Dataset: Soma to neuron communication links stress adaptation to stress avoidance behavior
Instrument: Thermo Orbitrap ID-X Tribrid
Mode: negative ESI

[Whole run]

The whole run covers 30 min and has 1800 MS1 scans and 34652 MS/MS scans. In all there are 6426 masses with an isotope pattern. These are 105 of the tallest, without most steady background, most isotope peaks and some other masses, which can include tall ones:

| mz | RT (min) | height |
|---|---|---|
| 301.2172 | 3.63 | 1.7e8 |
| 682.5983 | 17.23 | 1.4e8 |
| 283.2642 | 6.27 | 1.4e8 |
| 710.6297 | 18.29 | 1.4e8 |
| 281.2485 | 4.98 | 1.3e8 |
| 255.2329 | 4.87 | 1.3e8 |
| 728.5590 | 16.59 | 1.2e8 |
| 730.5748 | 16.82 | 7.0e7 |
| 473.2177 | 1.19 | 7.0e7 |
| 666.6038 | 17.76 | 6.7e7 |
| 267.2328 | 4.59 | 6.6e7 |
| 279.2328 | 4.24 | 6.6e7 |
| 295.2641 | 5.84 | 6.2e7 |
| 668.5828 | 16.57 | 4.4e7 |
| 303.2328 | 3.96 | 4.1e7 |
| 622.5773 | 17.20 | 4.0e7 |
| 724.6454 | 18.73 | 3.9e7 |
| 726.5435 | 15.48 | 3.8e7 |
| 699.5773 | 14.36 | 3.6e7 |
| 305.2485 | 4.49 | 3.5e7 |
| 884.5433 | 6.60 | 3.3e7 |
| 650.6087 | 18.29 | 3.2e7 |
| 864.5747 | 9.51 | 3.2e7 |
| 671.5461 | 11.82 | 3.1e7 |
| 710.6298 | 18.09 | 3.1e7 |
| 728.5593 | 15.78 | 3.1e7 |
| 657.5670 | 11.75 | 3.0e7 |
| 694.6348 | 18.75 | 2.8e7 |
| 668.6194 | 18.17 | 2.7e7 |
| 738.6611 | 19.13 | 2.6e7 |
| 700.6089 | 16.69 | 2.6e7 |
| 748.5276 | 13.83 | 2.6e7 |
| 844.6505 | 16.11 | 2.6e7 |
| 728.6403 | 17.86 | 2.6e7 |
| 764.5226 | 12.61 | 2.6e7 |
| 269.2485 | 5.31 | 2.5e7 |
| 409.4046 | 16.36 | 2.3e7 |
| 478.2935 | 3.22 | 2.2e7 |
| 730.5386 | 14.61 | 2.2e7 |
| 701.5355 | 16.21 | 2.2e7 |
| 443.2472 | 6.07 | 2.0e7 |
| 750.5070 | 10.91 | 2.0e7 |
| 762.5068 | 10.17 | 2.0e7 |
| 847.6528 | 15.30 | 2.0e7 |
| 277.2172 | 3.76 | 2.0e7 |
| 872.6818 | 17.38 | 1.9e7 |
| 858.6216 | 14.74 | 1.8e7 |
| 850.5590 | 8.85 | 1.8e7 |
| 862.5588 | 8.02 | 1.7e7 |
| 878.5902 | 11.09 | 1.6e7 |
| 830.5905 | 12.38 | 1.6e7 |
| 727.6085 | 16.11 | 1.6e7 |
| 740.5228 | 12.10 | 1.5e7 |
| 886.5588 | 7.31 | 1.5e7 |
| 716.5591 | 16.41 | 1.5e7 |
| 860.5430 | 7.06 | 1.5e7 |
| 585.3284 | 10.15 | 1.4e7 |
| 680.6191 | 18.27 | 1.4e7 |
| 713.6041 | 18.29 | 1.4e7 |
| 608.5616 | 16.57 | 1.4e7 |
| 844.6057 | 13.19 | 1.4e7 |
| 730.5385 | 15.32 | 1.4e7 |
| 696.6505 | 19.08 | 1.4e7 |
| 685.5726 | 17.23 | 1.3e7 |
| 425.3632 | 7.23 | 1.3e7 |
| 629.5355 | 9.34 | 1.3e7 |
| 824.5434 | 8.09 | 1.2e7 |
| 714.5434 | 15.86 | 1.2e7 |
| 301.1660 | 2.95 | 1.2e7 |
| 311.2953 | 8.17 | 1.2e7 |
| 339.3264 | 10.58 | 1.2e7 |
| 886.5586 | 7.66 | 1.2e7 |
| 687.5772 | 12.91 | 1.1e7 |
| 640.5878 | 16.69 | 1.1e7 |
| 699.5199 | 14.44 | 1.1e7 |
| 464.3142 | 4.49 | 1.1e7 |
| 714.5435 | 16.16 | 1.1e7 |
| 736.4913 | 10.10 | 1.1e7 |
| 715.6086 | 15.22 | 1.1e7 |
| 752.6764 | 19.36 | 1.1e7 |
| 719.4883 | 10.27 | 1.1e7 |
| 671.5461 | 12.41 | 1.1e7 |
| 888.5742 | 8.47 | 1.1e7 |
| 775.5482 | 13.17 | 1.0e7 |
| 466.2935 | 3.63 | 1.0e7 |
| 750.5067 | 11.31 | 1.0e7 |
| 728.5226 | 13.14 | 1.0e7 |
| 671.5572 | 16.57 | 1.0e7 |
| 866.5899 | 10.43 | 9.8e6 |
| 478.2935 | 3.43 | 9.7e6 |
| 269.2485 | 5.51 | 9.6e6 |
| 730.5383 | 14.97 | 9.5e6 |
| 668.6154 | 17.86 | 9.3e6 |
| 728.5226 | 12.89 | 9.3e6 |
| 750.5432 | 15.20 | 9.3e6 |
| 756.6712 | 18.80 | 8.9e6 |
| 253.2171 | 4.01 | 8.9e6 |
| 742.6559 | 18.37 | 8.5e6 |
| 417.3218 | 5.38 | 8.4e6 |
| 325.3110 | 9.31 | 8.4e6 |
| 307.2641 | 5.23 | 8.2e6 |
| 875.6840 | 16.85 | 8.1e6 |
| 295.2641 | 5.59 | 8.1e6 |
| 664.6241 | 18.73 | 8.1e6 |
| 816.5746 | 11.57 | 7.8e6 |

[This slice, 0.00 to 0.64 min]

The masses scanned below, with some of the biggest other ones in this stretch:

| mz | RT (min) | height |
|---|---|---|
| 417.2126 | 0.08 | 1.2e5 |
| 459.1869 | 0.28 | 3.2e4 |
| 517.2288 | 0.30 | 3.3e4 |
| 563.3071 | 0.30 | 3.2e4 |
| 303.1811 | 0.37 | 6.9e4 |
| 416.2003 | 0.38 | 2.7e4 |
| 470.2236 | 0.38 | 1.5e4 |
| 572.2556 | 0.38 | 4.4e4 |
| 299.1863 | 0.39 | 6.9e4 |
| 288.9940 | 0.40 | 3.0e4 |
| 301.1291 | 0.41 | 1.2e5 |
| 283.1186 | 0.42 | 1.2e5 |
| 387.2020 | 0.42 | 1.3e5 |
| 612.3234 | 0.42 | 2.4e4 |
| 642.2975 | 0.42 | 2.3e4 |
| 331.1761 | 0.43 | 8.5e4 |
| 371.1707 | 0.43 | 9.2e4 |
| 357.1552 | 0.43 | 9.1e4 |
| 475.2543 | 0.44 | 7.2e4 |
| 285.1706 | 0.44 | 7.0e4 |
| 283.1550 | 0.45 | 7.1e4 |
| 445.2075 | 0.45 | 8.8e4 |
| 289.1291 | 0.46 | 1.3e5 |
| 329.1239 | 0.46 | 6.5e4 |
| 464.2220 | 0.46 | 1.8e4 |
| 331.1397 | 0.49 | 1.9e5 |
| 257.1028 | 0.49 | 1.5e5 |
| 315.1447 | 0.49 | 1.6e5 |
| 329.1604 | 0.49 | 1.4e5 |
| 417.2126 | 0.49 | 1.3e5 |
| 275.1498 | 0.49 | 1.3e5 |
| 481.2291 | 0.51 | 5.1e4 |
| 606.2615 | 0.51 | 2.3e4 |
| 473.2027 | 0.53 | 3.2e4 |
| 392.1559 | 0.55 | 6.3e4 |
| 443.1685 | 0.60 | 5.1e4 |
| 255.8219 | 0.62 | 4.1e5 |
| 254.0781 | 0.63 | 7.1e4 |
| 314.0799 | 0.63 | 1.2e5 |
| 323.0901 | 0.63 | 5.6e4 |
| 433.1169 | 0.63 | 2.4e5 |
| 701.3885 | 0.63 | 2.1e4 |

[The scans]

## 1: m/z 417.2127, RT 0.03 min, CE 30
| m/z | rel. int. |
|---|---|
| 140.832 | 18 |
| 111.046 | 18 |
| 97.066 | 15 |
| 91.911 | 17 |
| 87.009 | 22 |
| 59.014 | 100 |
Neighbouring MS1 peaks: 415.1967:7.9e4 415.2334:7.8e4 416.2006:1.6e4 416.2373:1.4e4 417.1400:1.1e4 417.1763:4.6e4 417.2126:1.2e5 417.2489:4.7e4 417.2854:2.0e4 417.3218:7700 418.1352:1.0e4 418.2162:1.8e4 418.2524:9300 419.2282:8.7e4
Composition C20H33O9-; not identified further.
Peak assignments: 111.046 = C6H7O2-; 97.066 = C6H9O-; 87.009 = C3H3O3-; 59.014 = C2H3O2-

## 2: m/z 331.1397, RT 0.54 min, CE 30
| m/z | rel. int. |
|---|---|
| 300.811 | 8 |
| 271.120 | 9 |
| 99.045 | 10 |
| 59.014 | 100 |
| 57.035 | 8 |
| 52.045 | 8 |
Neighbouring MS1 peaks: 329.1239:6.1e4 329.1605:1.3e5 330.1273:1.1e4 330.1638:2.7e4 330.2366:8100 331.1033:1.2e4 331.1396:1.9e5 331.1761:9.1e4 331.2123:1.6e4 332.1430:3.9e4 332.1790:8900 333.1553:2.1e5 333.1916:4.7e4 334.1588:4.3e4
Composition C15H23O8-; not identified further.
Peak assignments: 99.045 = C5H7O2-; 59.014 = C2H3O2-; 57.035 = C3H5O-

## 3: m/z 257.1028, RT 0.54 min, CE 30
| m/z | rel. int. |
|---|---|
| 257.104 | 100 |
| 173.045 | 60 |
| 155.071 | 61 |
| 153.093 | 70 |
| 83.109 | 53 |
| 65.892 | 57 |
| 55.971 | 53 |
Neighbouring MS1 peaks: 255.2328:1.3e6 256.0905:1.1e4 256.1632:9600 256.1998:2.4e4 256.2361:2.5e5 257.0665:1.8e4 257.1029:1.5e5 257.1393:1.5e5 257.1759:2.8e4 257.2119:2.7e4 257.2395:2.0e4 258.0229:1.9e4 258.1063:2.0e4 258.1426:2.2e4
Best ion formula, uncertain: C12H17O6-. The spectrum may be mixed.
Peak assignments: 257.104 = precursor; 173.045 = C7H9O5- loss of C5H8O; 155.071 = C8H11O3-; 153.093 = C9H13O2-

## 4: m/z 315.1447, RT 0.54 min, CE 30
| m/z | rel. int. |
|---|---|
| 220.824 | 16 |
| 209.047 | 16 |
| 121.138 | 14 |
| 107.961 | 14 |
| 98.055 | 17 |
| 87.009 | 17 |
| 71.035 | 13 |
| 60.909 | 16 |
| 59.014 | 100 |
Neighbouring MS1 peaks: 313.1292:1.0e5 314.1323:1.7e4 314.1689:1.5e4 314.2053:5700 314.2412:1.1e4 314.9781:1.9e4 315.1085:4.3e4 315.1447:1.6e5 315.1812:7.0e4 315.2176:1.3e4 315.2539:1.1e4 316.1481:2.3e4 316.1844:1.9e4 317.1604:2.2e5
Best ion formula, uncertain: C15H23O7-. This scan alone may not settle the call.
Peak assignments: 87.009 = C3H3O3-; 59.014 = C2H3O2-

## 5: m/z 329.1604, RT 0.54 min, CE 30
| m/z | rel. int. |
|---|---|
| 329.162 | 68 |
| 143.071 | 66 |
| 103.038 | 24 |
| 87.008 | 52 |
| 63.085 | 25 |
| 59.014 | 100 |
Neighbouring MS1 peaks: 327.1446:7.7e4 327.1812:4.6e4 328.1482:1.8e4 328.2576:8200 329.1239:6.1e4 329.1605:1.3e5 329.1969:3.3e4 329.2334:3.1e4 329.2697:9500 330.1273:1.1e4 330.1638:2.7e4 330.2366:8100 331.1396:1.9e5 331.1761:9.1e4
Best ion formula, uncertain: C16H25O7-. The spectrum may be mixed.
Peak assignments: 329.162 = precursor; 143.071 = C7H11O3-; 87.008 = C3H3O3-; 59.014 = C2H3O2-

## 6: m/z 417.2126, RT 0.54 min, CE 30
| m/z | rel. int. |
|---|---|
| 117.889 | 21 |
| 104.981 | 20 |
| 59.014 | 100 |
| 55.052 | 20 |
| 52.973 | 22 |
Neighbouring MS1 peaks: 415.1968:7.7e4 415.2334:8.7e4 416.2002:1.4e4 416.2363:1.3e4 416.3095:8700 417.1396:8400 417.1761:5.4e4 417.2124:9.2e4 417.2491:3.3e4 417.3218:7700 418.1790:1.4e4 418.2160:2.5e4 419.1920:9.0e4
Composition C20H33O9-; not identified further. This scan alone may not settle the call. The spectrum may be mixed.
Peak assignments: 59.014 = C2H3O2-

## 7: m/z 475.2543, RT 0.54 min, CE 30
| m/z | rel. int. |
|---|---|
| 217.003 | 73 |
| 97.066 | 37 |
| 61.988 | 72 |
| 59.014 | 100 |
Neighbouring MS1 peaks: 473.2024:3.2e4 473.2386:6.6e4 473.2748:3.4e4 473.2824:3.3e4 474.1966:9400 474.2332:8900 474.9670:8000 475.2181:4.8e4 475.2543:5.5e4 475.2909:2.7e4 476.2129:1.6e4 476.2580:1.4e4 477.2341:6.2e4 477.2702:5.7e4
Best ion formula, uncertain: C23H39O10-. Another ion of the same compound would help confirm this. The spectrum may be mixed.

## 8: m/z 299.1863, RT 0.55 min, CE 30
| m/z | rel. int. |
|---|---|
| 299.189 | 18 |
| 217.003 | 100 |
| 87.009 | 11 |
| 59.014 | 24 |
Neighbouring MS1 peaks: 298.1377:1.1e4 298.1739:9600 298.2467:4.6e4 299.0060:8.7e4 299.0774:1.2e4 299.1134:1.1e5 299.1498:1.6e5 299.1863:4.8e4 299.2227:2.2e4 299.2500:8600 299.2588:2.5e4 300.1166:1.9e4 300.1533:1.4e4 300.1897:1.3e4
Best ion formula, uncertain: C16H27O5-. This scan alone may not settle the call. Much of the strong signal is not assigned to this ion. The spectrum may be mixed.

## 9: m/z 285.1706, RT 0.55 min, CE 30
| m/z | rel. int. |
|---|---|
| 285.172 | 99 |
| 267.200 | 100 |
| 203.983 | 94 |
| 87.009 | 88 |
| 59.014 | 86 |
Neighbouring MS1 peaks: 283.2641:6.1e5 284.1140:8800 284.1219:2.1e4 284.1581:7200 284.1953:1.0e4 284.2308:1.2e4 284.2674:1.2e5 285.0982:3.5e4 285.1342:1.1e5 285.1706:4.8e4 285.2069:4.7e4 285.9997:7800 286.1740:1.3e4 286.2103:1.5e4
Best ion formula, uncertain: C15H25O5-. This scan alone may not settle the call. The spectrum may be mixed.

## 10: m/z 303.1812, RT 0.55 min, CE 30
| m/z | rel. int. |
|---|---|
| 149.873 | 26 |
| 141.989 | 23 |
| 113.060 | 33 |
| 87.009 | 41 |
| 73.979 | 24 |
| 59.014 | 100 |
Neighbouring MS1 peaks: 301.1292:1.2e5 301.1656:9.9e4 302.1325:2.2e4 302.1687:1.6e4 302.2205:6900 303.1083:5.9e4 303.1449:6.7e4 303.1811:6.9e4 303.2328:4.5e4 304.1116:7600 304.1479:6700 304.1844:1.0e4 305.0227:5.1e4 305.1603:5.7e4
Composition C15H27O6-; not identified further.
Peak assignments: 113.060 = C6H9O2-; 87.009 = C3H3O3-; 59.014 = C2H3O2-

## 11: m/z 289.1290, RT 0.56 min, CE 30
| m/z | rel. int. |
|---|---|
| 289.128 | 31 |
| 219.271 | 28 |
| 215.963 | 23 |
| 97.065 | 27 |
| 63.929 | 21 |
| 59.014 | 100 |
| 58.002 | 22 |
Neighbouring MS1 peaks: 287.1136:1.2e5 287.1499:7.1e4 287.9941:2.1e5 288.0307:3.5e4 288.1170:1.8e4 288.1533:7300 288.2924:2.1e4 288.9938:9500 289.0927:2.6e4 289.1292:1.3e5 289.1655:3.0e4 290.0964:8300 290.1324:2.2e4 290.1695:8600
Best ion formula, uncertain: C13H21O7-. This scan alone may not settle the call.
Peak assignments: 289.128 = precursor; 97.065 = C6H9O-; 59.014 = C2H3O2-

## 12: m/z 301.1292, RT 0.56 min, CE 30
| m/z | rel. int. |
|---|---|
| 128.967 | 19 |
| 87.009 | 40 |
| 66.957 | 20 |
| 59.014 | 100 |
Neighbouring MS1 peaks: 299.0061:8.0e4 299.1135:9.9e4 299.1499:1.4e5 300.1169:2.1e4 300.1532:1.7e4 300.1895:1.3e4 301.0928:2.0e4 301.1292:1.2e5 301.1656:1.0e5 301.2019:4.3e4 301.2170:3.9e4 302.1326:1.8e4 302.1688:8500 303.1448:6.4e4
Best ion formula, uncertain: C14H21O7-. The spectrum may be mixed.
Peak assignments: 87.009 = C3H3O3-; 59.014 = C2H3O2-

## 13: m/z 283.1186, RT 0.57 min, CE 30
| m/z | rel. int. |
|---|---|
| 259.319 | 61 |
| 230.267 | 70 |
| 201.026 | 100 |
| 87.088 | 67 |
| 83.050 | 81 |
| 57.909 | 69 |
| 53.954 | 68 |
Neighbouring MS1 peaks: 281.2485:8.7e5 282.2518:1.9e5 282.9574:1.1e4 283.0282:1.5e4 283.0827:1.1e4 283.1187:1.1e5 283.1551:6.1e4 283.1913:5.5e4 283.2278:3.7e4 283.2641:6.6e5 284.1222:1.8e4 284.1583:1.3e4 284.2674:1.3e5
Best ion formula, uncertain: C14H19O6-. This scan alone may not settle the call. The spectrum may be mixed.

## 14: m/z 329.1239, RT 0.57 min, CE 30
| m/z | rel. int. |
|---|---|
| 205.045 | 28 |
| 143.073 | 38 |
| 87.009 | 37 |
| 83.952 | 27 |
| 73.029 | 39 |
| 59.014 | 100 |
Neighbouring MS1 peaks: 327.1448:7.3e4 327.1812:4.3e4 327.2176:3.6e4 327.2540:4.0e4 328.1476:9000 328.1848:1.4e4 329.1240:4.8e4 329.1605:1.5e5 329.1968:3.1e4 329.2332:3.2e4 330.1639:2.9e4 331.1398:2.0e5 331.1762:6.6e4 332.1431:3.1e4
Best ion formula, uncertain: C15H21O8-. This scan alone may not settle the call. The spectrum may be mixed.
Peak assignments: 87.009 = C3H3O3-; 73.029 = C3H5O2-; 59.014 = C2H3O2-

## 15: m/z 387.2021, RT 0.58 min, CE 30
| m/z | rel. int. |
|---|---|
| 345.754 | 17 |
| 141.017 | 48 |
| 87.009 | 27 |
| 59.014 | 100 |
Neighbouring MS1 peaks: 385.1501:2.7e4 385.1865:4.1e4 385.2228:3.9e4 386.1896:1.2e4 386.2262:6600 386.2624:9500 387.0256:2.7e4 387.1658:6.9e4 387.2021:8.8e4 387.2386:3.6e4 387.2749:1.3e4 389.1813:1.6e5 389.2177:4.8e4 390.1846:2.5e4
Best ion formula, uncertain: C19H31O8-. The spectrum may be mixed.
Peak assignments: 87.009 = C3H3O3-; 59.014 = C2H3O2-

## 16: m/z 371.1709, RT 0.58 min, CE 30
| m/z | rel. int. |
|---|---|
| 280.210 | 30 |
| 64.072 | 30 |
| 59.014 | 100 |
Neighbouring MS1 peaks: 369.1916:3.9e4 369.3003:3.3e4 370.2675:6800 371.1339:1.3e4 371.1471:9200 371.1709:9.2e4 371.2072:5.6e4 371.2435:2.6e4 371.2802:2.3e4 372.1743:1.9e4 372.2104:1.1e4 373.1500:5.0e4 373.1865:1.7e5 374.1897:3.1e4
Best ion formula, uncertain: C18H27O8-. The spectrum may be mixed.
Peak assignments: 59.014 = C2H3O2-

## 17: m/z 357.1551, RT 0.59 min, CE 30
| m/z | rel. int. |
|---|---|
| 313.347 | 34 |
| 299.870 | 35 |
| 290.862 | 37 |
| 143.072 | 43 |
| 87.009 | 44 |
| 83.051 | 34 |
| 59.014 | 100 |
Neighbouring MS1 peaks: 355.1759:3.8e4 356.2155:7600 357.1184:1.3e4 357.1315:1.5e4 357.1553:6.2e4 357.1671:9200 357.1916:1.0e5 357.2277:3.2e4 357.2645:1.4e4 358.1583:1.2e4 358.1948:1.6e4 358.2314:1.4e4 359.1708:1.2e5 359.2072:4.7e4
Composition C17H25O8-; not identified further. This scan alone may not settle the call. The spectrum may be mixed.
Peak assignments: 143.072 = C7H11O3-; 87.009 = C3H3O3-; 83.051 = C5H7O-; 59.014 = C2H3O2-

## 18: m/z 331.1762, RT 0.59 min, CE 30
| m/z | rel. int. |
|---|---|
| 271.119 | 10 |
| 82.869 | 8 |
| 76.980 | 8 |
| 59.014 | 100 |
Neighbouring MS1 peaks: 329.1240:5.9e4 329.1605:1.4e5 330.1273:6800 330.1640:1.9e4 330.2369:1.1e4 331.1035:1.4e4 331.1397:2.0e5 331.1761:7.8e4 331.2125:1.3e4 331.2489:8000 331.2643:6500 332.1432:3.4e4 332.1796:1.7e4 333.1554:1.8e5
Composition C16H27O7-; not identified further. This scan alone may not settle the call. The spectrum may be mixed.
Peak assignments: 271.119 = C13H19O6- loss of C3H8O; 59.014 = C2H3O2-

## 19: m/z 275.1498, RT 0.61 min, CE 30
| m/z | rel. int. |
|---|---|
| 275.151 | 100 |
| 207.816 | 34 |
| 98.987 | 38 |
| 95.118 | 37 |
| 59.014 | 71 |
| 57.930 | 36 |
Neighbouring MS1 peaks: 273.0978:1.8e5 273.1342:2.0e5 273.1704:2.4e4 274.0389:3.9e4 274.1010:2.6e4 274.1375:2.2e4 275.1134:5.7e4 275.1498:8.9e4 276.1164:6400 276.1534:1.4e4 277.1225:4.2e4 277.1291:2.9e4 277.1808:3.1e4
Composition C13H23O6-; not identified further. This scan alone may not settle the call.

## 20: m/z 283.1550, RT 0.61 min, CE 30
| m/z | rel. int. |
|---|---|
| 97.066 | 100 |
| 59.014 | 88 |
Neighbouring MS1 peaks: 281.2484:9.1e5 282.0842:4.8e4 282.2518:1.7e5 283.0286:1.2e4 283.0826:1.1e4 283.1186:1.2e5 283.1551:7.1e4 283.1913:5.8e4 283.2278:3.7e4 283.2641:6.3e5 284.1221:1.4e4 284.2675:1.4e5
Best ion formula, uncertain: C15H23O5-. Another ion of the same compound would help confirm this. The spectrum may be mixed.
Peak assignments: 97.066 = C6H9O-; 59.014 = C2H3O2-

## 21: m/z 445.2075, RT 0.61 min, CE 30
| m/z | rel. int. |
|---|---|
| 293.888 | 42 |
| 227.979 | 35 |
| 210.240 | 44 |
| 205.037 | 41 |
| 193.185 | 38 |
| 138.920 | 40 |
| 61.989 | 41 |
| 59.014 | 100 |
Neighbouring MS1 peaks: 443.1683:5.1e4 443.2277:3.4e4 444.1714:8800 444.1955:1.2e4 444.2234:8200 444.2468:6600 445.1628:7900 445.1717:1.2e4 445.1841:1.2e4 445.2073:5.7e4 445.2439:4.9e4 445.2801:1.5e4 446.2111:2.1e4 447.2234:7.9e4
Best ion formula, uncertain: C21H33O10-. This scan alone may not settle the call. Much of the strong signal is not assigned to this ion. The spectrum may be mixed.

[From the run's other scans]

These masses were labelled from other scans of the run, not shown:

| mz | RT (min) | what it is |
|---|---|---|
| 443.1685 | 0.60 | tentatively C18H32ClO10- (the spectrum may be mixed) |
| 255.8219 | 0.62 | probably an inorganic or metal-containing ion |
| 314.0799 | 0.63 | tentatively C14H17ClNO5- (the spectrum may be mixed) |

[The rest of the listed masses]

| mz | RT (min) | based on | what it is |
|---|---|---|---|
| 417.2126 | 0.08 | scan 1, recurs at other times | C20H33O9- (perhaps background, or a peak's tail) |
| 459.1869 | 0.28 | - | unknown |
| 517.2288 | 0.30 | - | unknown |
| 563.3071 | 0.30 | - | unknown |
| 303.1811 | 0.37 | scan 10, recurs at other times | C15H27O6- (perhaps background, or a peak's tail) |
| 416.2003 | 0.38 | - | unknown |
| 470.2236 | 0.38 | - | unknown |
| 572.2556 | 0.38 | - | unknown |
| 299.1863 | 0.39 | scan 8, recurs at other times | tentatively C16H27O5- (the spectrum may be mixed) (perhaps background, or a peak's tail) |
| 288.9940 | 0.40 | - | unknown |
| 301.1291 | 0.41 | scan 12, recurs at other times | tentatively C14H21O7- (the spectrum may be mixed) (perhaps background, or a peak's tail) |
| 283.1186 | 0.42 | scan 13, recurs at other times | tentatively C14H19O6- (the spectrum may be mixed) (perhaps background, or a peak's tail) |
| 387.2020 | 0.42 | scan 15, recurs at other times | tentatively C19H31O8- (the spectrum may be mixed) (perhaps background, or a peak's tail) |
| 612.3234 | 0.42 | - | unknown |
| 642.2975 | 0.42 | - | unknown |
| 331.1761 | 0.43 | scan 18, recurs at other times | probably C16H27O7- (the spectrum may be mixed) (perhaps background, or a peak's tail) |
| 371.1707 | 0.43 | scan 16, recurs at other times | tentatively C18H27O8- (the spectrum may be mixed) (perhaps background, or a peak's tail) |
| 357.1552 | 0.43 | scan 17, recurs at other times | probably C17H25O8- (the spectrum may be mixed) (perhaps background, or a peak's tail) |
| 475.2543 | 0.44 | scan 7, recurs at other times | tentatively C23H39O10- (the spectrum may be mixed) (perhaps background, or a peak's tail) |
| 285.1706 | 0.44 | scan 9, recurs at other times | tentatively C15H25O5- (the spectrum may be mixed) (perhaps background, or a peak's tail) |
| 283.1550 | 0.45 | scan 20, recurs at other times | tentatively C15H23O5- (the spectrum may be mixed) (perhaps background, or a peak's tail) |
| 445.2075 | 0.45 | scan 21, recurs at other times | tentatively C21H33O10- (the spectrum may be mixed) (perhaps background, or a peak's tail) |
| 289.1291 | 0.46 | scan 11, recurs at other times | tentatively C13H21O7- (perhaps background, or a peak's tail) |
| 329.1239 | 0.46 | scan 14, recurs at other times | tentatively C15H21O8- (the spectrum may be mixed) (perhaps background, or a peak's tail) |
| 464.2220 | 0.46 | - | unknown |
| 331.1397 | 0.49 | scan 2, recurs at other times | C15H23O8- (perhaps background, or a peak's tail) |
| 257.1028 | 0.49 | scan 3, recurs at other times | tentatively C12H17O6- (the spectrum may be mixed) (perhaps background, or a peak's tail) |
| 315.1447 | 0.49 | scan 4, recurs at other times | tentatively C15H23O7- (perhaps background, or a peak's tail) |
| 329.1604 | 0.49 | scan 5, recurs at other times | tentatively C16H25O7- (the spectrum may be mixed) (perhaps background, or a peak's tail) |
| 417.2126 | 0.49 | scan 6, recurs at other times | probably C20H33O9- (the spectrum may be mixed) (perhaps background, or a peak's tail) |
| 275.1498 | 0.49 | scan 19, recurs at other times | probably C13H23O6- (perhaps background, or a peak's tail) |
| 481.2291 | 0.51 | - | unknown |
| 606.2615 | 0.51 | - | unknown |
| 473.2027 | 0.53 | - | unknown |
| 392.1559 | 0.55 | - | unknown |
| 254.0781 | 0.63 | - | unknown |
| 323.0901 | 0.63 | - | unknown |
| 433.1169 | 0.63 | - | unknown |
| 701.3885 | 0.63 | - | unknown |